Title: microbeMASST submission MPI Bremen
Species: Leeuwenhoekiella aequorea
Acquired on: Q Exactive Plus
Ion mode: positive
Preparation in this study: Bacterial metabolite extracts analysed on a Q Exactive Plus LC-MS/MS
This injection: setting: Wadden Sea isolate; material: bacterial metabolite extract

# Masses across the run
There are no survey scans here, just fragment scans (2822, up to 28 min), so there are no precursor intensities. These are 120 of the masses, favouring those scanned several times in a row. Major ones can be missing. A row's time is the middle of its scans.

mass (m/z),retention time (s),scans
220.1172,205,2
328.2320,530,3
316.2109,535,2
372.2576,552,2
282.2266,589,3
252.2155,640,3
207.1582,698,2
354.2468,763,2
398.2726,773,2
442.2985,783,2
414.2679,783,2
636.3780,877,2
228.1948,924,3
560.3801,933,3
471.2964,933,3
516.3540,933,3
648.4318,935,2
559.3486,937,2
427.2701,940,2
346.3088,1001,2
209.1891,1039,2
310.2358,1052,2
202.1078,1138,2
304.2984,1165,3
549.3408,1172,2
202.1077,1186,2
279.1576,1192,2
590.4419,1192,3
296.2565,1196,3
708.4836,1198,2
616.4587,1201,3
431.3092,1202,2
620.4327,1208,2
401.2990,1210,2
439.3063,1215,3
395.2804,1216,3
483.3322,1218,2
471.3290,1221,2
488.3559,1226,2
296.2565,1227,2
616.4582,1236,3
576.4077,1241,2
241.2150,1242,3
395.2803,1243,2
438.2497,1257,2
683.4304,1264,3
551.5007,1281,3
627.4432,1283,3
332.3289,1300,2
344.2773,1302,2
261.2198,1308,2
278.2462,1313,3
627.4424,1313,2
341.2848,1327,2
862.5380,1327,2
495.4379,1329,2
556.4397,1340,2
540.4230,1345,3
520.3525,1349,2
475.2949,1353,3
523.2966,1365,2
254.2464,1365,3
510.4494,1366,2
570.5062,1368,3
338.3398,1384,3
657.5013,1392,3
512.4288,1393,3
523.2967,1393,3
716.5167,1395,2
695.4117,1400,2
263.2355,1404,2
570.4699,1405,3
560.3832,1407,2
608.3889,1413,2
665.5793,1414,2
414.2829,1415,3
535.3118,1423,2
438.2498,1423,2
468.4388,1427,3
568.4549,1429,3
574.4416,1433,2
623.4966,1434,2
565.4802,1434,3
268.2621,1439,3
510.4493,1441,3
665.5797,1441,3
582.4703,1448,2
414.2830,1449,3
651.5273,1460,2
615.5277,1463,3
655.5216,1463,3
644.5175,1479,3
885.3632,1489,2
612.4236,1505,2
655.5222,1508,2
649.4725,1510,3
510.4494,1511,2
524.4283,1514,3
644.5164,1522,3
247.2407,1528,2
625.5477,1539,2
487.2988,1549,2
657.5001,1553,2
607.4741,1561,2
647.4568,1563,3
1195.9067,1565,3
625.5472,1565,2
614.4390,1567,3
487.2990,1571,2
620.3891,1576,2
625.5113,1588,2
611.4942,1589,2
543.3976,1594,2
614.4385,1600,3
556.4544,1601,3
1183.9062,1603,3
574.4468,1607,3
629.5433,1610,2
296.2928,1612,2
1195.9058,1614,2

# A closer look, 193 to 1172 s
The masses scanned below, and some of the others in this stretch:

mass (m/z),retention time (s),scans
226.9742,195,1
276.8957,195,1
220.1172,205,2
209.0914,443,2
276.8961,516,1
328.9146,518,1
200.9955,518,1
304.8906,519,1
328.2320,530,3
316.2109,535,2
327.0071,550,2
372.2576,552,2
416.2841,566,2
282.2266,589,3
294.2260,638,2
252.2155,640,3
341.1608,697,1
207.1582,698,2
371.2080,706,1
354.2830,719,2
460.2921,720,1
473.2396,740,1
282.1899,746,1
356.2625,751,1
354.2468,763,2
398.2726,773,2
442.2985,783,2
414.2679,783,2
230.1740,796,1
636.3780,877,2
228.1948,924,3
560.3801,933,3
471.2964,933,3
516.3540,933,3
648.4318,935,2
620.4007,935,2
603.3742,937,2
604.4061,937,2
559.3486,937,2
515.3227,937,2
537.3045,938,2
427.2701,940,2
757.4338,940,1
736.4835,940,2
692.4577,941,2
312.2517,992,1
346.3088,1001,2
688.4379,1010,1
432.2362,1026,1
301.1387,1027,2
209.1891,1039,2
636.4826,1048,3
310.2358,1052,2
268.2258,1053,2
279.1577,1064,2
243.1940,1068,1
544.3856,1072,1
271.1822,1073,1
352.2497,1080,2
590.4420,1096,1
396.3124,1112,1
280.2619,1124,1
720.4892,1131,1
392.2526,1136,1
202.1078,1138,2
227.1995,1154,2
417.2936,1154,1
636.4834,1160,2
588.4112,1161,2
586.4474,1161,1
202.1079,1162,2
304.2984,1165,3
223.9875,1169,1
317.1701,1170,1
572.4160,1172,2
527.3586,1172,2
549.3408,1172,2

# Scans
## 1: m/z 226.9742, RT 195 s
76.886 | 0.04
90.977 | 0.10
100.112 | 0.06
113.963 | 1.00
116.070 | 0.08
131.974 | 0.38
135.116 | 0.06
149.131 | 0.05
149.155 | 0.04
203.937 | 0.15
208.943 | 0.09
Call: Likely inorganic or metal-containing ion. Estimated probability 0.80.

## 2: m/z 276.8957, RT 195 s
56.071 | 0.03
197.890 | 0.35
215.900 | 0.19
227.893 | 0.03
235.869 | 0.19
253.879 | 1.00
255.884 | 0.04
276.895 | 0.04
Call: Likely inorganic or metal-containing ion. Estimated probability 0.80.

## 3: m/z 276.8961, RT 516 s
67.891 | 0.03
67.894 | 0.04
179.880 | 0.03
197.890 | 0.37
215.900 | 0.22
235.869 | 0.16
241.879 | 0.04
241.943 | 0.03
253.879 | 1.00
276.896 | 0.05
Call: Likely inorganic or metal-containing ion. Estimated probability 0.80.

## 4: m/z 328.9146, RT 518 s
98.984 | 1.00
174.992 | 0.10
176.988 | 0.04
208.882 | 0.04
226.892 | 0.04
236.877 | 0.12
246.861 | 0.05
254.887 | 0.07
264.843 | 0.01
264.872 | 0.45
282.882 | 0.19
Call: Likely inorganic or metal-containing ion. Estimated probability 0.80.

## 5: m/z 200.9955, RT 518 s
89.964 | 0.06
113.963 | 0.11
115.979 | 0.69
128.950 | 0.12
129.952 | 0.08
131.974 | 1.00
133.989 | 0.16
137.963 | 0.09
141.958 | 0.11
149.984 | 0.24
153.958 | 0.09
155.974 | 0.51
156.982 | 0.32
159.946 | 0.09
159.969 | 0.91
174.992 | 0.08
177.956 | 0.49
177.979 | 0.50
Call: Likely inorganic or metal-containing ion. Estimated probability 0.80.

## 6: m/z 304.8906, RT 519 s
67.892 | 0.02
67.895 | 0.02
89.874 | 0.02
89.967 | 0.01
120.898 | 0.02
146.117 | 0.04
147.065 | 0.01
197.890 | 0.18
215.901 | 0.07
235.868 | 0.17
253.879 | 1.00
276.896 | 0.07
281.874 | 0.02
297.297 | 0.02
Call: Likely inorganic or metal-containing ion. Estimated probability 0.80.

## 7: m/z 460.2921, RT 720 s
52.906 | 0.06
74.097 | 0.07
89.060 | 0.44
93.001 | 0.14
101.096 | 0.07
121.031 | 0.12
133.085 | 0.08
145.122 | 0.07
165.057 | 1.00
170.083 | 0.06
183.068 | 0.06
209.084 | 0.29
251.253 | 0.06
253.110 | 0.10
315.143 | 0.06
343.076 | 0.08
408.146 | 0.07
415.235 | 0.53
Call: Neutral losses: C2H7N to 415.235. Fragments with one fitting formula: 145.122 C8H17O2+, 101.096 C6H13O+, 89.060 C4H9O2+, 74.097 C4H12N+. Possible markers: 89.060 (polyethylene glycol unit).

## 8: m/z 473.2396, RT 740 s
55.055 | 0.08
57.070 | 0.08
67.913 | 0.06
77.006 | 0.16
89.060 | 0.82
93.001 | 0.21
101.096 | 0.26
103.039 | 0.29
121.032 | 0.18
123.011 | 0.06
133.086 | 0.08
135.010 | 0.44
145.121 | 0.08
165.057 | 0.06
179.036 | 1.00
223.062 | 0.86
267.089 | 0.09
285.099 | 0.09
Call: Fragments with one fitting formula: 133.086 C6H13O3+, 103.039 C4H7O3+, 101.096 C6H13O+, 89.060 C4H9O2+, 55.055 C4H7+. Possible markers: 89.060 (polyethylene glycol unit).

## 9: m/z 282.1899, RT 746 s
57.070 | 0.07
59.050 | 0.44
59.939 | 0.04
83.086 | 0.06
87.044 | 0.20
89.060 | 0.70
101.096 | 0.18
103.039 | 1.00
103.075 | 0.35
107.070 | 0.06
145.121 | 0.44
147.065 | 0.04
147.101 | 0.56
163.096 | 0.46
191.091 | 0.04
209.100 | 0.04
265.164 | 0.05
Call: [M+NH4]+ of C12H24O6; best candidate, uncertain: 2-[2-[2-(2-butoxyethoxy)ethoxy]ethoxy]acetic acid, CCCCOCCOCCOCCOCC(=O)O. Estimated probability 0.50. Likely class: Carboxylic acids and derivatives.
Peak assignments:
  m/z 57.070 C4H9+
  m/z 59.050 C3H7O+
  m/z 83.086 C6H11+
  m/z 87.044 C4H7O2+
  m/z 89.060 C4H9O2+
  m/z 101.096 C6H13O+
  m/z 103.039 C4H7O3+
  m/z 103.075 C5H11O2+
  m/z 107.070 C4H11O3+
  m/z 145.121 C8H17O2+
  m/z 147.101 C7H15O3+
  m/z 163.096 C7H15O4+
  m/z 265.164 C12H25O6+ loss of NH3
Chance of each structure for C12H24O6 [M+NH4]+:
  50% 2-[2-[2-(2-butoxyethoxy)ethoxy]ethoxy]acetic acid, CCCCOCCOCCOCCOCC(=O)O
  50% none of these

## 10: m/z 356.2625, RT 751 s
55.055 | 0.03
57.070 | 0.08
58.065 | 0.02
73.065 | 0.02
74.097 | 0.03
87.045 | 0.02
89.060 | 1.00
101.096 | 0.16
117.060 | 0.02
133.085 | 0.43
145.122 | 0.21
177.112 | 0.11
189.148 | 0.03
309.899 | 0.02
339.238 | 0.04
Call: [M+NH4]+ of C16H34O7; best candidate, uncertain: CCCCOCCOCCOCCOCCOCCOCCO. Estimated probability 0.68. Likely class: Organooxygen compounds.
Peak assignments:
  m/z 57.070 C4H9+
  m/z 89.060 C4H9O2+
  m/z 101.096 C6H13O+
  m/z 133.085 C6H13O3+
  m/z 145.122 C8H17O2+
  m/z 177.112 C8H17O4+
Chance of each structure for C16H34O7 [M+NH4]+:
  68% CCCCOCCOCCOCCOCCOCCOCCO
  32% none of these

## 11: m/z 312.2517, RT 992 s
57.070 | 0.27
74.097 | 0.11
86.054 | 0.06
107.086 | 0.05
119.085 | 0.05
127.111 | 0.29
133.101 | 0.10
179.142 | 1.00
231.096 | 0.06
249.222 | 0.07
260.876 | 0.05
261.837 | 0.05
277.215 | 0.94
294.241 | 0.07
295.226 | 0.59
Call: C18H34NO3+; most likely C18H30O3 as [M+NH4]+. No structure assigned. Estimated probability 0.79.
Peak assignments:
  m/z 57.070 C4H9+
  m/z 107.086 C8H11+
  m/z 119.085 C9H11+
  m/z 127.111 C8H15O+
  m/z 133.101 C10H13+
  m/z 179.142 C12H19O+
  m/z 249.222 C17H29O+ loss of CH5NO2
  m/z 277.215 C18H29O2+ loss of H2O + NH3
  m/z 294.241 C18H32NO2+ loss of H2O
  m/z 295.226 C18H31O3+ loss of NH3
Chance of each structure for C18H30O3 [M+NH4]+:
  14% 7-(5-heptylfuran-2-yl)heptanoic acid, CCCCCCCc1ccc(CCCCCCC(=O)O)o1
  86% none of these

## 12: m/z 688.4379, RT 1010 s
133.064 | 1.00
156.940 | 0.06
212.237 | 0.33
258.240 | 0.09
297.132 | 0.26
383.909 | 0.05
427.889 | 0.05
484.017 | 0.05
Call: Best ion formula, uncertain: C39H62NO9+. Estimated probability 0.51.
Peak assignments:
  m/z 133.064 C9H9O+
  m/z 212.237 C14H30N+
  m/z 297.132 C15H21O6+

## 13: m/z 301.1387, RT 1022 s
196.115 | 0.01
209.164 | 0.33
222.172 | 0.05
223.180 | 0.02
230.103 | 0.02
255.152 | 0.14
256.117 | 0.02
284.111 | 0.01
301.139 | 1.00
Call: Best ion formula, uncertain: C16H22NaO4+. Another ion of the same compound would help confirm this.

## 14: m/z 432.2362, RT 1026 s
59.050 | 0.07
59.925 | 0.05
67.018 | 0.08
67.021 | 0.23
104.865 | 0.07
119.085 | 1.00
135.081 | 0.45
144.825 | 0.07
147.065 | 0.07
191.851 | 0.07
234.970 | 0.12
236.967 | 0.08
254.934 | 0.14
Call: Best ion formula, uncertain: C24H34NO6+. Estimated probability 0.50.
Peak assignments:
  m/z 59.050 C3H7O+
  m/z 67.018 C4H3O+
  m/z 119.085 C9H11+
  m/z 135.081 C9H11O+
  m/z 147.065 C6H11O4+

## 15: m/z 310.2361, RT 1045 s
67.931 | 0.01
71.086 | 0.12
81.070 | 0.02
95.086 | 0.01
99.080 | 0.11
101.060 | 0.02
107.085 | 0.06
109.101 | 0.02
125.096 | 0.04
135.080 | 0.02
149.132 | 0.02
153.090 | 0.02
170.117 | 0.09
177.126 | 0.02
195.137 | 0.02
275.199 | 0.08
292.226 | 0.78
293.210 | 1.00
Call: Best ion formula, uncertain: C18H32NO3+. This spectrum alone may not be enough to confirm it. Estimated probability 0.83.
Peak assignments:
  m/z 71.086 C5H11+
  m/z 99.080 C6H11O+
  m/z 107.085 C8H11+
  m/z 170.117 C9H16NO2+
  m/z 275.199 C18H27O2+ loss of H2O + NH3
  m/z 292.226 C18H30NO2+ loss of H2O
  m/z 293.210 C18H29O3+ loss of NH3

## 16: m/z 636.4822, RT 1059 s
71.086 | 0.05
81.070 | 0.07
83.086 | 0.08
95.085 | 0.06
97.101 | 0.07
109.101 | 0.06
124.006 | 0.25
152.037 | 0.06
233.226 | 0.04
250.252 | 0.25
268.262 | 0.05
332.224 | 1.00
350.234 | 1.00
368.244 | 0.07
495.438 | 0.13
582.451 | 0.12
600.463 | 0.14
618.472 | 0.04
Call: Best ion formula, uncertain: C34H70NO7S+. Estimated probability 0.55.
Peak assignments:
  m/z 71.086 C5H11+
  m/z 81.070 C6H9+
  m/z 83.086 C6H11+
  m/z 95.085 C7H11+
  m/z 97.101 C7H13+
  m/z 109.101 C8H13+
  m/z 124.006 C2H6NO3S+
  m/z 152.037 C4H10NO3S+
  m/z 233.226 C17H29+
  m/z 250.252 C17H32N+
  m/z 268.262 C17H34NO+
  m/z 332.224 C17H34NO3S+
  m/z 350.234 C17H36NO4S+
  m/z 600.463 C34H66NO5S+ loss of 2 H2O

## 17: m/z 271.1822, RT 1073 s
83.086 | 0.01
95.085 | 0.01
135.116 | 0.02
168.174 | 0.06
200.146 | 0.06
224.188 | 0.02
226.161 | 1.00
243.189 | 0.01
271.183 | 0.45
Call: C14H27N2OS+; most likely C14H26N2OS as [M+H]+. No structure assigned. Estimated probability 0.74. Likely class: Carboxylic acids and derivatives.
Peak assignments:
  m/z 168.174 C11H22N+
  m/z 200.146 C11H22NS+ loss of C3H5NO
  m/z 226.161 C13H24NS+ loss of CH3NO
  m/z 271.183 C14H27N2OS+ (precursor)
Chance of each structure for C14H26N2OS [M+H]+:
  14% NC(=O)C1(N)CCCC1CCSCC1CCCC1
  86% none of these

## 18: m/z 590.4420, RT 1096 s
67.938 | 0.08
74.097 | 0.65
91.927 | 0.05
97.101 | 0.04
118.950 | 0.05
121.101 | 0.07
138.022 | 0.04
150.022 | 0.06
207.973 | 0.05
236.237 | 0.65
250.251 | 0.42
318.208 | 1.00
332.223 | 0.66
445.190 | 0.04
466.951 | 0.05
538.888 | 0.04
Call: [M+H]+ of C32H63NO6S; a weak lead is CCCCCCCCCCCC=CC(O)C(CS(=O)(=O)O)NC(=O)C(O)CCCCCCCCCCCCCC or something close to it. Estimated probability 0.52. Likely class: Fatty Acyls.
Peak assignments:
  m/z 74.097 C4H12N+
  m/z 97.101 C7H13+
  m/z 121.101 C9H13+
  m/z 138.022 C3H8NO3S+
  m/z 150.022 C4H8NO3S+
  m/z 236.237 C16H30N+
  m/z 318.208 C16H32NO3S+
Chance of each structure for C32H63NO6S [M+H]+:
  29% CCCCCCCCCCCC=CC(O)C(CS(=O)(=O)O)NC(=O)C(O)CCCCCCCCCCCCCC
  15% CC(C)CCCCCCCCCC=CC(O)C(CS(=O)(=O)O)NC(=O)C(O)CCCCCCCCCCC(C)C
  6% CC(C)CCCCCCCCC=CC(O)C(CS(=O)(=O)O)NC(=O)C(O)CCCCCCCCCCCC(C)C (in silico)
  3% CCCCCCCCCCCCC=CC(O)C(CS(=O)(=O)O)NC(=O)C(O)CCCCCCCCCCCCC
  47% none of these

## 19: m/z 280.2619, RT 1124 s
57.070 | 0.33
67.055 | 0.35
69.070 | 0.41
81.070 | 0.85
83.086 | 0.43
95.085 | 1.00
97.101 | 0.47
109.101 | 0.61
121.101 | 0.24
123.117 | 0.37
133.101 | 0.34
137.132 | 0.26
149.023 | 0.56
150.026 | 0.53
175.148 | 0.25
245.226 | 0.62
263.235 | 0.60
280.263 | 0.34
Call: Ion formula C18H34NO+; adduct and structure open. Estimated probability 1.00. Likely class: Fatty Acyls.
Peak assignments:
  m/z 57.070 C4H9+
  m/z 67.055 C5H7+
  m/z 69.070 C5H9+
  m/z 81.070 C6H9+
  m/z 83.086 C6H11+
  m/z 95.085 C7H11+
  m/z 97.101 C7H13+
  m/z 109.101 C8H13+
  m/z 121.101 C9H13+
  m/z 123.117 C9H15+
  m/z 133.101 C10H13+
  m/z 137.132 C10H17+
  m/z 245.226 C18H29+ loss of H2O + NH3
  m/z 280.263 C18H34NO+ (precursor)

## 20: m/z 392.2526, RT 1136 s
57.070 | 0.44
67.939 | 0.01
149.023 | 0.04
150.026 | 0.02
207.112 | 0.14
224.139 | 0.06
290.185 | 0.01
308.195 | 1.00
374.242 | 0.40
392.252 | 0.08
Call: Best ion formula, uncertain: C21H34N3O4+. Estimated probability 0.75.
Peak assignments:
  m/z 57.070 C4H9+
  m/z 149.023 C8H5O3+
  m/z 207.112 C11H15N2O2+
  m/z 224.139 C11H18N3O2+
  m/z 308.195 C16H26N3O3+ loss of C5H8O
  m/z 374.242 C21H32N3O3+ loss of H2O
  m/z 392.252 C21H34N3O4+ (precursor)

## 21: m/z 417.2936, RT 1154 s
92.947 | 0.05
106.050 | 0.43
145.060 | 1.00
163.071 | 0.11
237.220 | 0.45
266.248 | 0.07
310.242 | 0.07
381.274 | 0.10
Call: C21H41N2O6+; most likely C21H40N2O6 as [M+H]+. No structure assigned. Estimated probability 0.94. Likely class: Carboxylic acids and derivatives.
Peak assignments:
  m/z 106.050 C3H8NO3+
  m/z 145.060 C5H9N2O3+
  m/z 163.071 C5H11N2O4+
  m/z 266.248 C17H32NO+
  m/z 381.274 C21H37N2O4+ loss of 2 H2O
Chance of each structure for C21H40N2O6 [M+H]+:
  18% CCCCCCCCCCCCCC(O)CC(=O)NCC(=O)NC(CO)C(=O)O (in silico)
  4% CC(C)CCCCCCCCCCC(O)CC(=O)NCC(=O)NC(CO)C(=O)O (in silico)
  78% none of these

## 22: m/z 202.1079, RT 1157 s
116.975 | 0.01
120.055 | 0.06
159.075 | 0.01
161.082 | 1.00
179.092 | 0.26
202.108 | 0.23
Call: Ion formula C10H12N5+; adduct and structure open. Estimated probability 1.00.
Peak assignments:
  m/z 120.055 C6H6N3+ loss of C4H6N2
  m/z 161.082 C8H9N4+ loss of C2H3N
  m/z 202.108 C10H12N5+ (precursor)

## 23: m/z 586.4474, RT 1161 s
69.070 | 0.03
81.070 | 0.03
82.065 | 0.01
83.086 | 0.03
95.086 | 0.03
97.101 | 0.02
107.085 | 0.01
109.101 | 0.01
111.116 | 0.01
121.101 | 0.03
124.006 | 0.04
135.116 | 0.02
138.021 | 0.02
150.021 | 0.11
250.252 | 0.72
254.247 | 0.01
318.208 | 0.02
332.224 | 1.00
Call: Ion formula C33H64NO5S+; adduct and structure open. Estimated probability 0.97. Likely class: Fatty Acyls.
Peak assignments:
  m/z 124.006 C2H6NO3S+
  m/z 150.021 C4H8NO3S+
  m/z 250.252 C17H32N+
  m/z 332.224 C17H34NO3S+
Chance of each structure:
  17% CC(C)CCCCCCCCCC=CC(O)C(CS(=O)(=O)O)NC(=O)C(O)CCCCCCCCCCCC(C)C as [M+H-H2O]+ (in silico)
  6% CCCCCCC=CCCCCCCCC(=O)NC(CS(=O)(=O)O)C(O)C=CCCCCCCCCCCCC as [M+H]+
  77% none of these

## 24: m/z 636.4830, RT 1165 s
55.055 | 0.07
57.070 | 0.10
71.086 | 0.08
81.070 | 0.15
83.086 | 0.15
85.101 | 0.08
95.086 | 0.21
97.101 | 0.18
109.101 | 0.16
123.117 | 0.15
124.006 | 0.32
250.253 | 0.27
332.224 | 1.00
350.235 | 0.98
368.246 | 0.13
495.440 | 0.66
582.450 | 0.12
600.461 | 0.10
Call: Best ion formula, uncertain: C34H70NO7S+. Estimated probability 0.55.
Peak assignments:
  m/z 55.055 C4H7+
  m/z 57.070 C4H9+
  m/z 71.086 C5H11+
  m/z 81.070 C6H9+
  m/z 83.086 C6H11+
  m/z 85.101 C6H13+
  m/z 95.086 C7H11+
  m/z 97.101 C7H13+
  m/z 109.101 C8H13+
  m/z 123.117 C9H15+
  m/z 124.006 C2H6NO3S+
  m/z 250.253 C17H32N+
  m/z 332.224 C17H34NO3S+
  m/z 350.235 C17H36NO4S+
  m/z 368.246 C17H38NO5S+
  m/z 495.440 C31H59O4+

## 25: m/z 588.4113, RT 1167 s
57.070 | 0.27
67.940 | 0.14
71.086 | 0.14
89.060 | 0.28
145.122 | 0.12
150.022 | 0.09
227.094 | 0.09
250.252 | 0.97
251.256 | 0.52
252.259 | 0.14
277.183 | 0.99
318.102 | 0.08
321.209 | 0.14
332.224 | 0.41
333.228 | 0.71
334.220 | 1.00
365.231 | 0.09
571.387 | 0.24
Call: Best ion formula, uncertain: C28H62NO9S+. This scan alone may not settle the call. Estimated probability 0.75.
Peak assignments:
  m/z 57.070 C4H9+
  m/z 71.086 C5H11+
  m/z 89.060 C4H9O2+
  m/z 145.122 C8H17O2+
  m/z 150.022 C4H8NO3S+
  m/z 227.094 C8H19O5S+
  m/z 250.252 C17H32N+
  m/z 277.183 C14H29O3S+
  m/z 321.209 C16H33O4S+
  m/z 571.387 C28H59O9S+ loss of NH3

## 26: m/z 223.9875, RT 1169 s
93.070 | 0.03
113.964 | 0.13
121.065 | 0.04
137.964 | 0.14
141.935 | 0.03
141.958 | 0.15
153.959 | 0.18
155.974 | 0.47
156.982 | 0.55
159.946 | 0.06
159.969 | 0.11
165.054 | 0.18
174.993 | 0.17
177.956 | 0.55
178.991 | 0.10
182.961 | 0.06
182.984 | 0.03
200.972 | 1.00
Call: Likely inorganic or metal-containing ion. Estimated probability 0.80.

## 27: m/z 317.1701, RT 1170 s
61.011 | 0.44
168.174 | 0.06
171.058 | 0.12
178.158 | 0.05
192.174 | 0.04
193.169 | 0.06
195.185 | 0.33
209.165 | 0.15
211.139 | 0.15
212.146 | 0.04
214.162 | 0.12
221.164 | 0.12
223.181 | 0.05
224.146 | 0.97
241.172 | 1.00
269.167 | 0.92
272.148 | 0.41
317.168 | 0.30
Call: Neutral losses: CH4S to 269.167. Ranked ion formulas (unconfirmed): C15H29N2OS2+ 0.73. Top candidate: [M+H]+ of C15H28N2OS2. Assuming C15H29N2OS2+: assigned product ions: 269.167 C14H25N2OS+, 241.172 C13H25N2S+, 224.146 C13H22NS+, 223.181 C13H23N2O+, 221.164 C13H21N2O+, 214.162 C12H24NS+, 212.146 C12H22NS+, 209.165 C12H21N2O+, 195.185 C12H23N2+, 193.169 C12H21N2+, 178.158 C12H20N+, 171.058 C7H11N2OS+, 168.174 C11H22N+, 61.011 C2H5S+.

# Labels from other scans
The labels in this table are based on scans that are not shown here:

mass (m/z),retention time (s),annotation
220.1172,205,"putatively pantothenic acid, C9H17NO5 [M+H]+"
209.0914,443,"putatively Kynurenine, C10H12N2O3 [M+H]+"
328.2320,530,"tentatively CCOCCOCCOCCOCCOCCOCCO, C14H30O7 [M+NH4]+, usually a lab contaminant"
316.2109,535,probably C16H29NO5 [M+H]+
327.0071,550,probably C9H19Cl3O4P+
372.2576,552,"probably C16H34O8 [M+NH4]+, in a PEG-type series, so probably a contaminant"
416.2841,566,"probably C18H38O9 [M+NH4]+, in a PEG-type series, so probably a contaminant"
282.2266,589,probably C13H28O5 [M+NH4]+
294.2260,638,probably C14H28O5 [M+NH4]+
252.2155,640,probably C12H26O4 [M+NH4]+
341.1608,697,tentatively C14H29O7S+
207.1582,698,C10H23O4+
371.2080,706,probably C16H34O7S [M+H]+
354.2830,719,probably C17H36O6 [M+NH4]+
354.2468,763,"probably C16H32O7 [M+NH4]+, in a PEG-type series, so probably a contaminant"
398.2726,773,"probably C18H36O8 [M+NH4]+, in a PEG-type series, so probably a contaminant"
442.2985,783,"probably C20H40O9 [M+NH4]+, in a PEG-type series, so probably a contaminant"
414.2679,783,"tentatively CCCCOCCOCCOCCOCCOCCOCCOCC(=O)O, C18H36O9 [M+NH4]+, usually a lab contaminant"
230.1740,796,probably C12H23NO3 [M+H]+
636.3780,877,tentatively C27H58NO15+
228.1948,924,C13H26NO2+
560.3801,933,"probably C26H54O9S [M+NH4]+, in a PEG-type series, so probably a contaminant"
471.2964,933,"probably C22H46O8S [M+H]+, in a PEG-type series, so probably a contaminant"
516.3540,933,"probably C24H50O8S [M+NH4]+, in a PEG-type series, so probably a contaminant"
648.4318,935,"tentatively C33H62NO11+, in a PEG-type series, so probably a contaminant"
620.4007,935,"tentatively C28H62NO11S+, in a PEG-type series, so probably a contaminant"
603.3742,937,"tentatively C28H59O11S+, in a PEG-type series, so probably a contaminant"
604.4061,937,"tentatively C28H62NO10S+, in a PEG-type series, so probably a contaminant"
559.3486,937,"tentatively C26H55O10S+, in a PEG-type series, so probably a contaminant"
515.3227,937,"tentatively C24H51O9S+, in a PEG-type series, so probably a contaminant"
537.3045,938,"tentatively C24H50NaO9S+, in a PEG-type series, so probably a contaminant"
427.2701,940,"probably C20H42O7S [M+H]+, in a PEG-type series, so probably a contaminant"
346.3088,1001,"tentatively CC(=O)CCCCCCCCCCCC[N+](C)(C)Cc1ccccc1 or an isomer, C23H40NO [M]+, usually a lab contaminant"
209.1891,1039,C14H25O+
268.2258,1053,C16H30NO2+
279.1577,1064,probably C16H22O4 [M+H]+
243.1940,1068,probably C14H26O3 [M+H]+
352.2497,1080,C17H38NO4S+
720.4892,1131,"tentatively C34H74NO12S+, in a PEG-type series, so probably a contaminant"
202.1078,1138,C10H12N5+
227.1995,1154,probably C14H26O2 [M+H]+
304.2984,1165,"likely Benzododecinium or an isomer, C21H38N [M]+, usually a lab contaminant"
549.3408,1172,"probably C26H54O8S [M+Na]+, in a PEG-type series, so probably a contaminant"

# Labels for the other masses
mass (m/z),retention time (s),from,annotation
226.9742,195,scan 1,probably an inorganic or metal-containing ion
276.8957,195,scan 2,probably an inorganic or metal-containing ion
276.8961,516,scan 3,probably an inorganic or metal-containing ion
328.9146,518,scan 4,probably an inorganic or metal-containing ion
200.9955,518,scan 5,probably an inorganic or metal-containing ion
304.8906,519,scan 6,probably an inorganic or metal-containing ion
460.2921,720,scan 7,not assigned
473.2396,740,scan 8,not assigned
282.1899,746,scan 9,"tentatively 2-[2-[2-(2-butoxyethoxy)ethoxy]ethoxy]acetic acid, C12H24O6 [M+NH4]+, usually a lab contaminant"
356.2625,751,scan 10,"tentatively CCCCOCCOCCOCCOCCOCCOCCO, C16H34O7 [M+NH4]+, usually a lab contaminant"
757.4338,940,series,"probably an ethoxylated polymer, in a series 44.026 Da apart in neutral mass"
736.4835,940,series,"probably an ethoxylated polymer, in a series 44.026 Da apart in neutral mass"
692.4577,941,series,"probably an ethoxylated polymer, in a series 44.026 Da apart in neutral mass"
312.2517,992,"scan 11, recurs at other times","probably C18H30O3 [M+NH4]+ (perhaps background, or a peak's tail)"
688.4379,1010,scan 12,tentatively C39H62NO9+
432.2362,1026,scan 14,tentatively C24H34NO6+
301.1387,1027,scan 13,tentatively C16H22NaO4+
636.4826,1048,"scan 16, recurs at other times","tentatively C34H70NO7S+ (perhaps background, or a peak's tail)"
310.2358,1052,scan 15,tentatively C18H32NO3+
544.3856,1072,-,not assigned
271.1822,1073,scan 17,probably C14H26N2OS [M+H]+
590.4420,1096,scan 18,"tentatively CCCCCCCCCCCC=CC(O)C(CS(=O)(=O)O)NC(=O)C(O)CCCCCCCCCCCCCC or an isomer, C32H63NO6S [M+H]+"
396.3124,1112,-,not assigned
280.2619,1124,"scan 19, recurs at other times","C18H34NO+ (perhaps background, or a peak's tail)"
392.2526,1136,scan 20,tentatively C21H34N3O4+
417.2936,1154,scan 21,probably C21H40N2O6 [M+H]+
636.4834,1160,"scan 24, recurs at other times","tentatively C34H70NO7S+ (perhaps background, or a peak's tail)"
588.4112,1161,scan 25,"tentatively C28H62NO9S+, in a PEG-type series, so probably a contaminant"
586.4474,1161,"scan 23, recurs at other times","C33H64NO5S+ (perhaps background, or a peak's tail)"
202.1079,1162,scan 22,C10H12N5+
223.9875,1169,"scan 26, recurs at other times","probably an inorganic or metal-containing ion (perhaps background, or a peak's tail)"
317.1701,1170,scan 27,not assigned
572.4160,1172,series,"probably an ethoxylated polymer, in a series 44.026 Da apart in neutral mass"
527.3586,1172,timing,"probably [M+H]+ of the molecule that gives 549.3408 (C26H54O8S), in a PEG-type series, so probably a contaminant"

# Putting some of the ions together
- At 1172 s, 2 masses probably come from one molecule, C26H54O8S, in a PEG-type series, so probably a contaminant: 549.3408 [M+Na]+ and 527.3586 [M+H]+.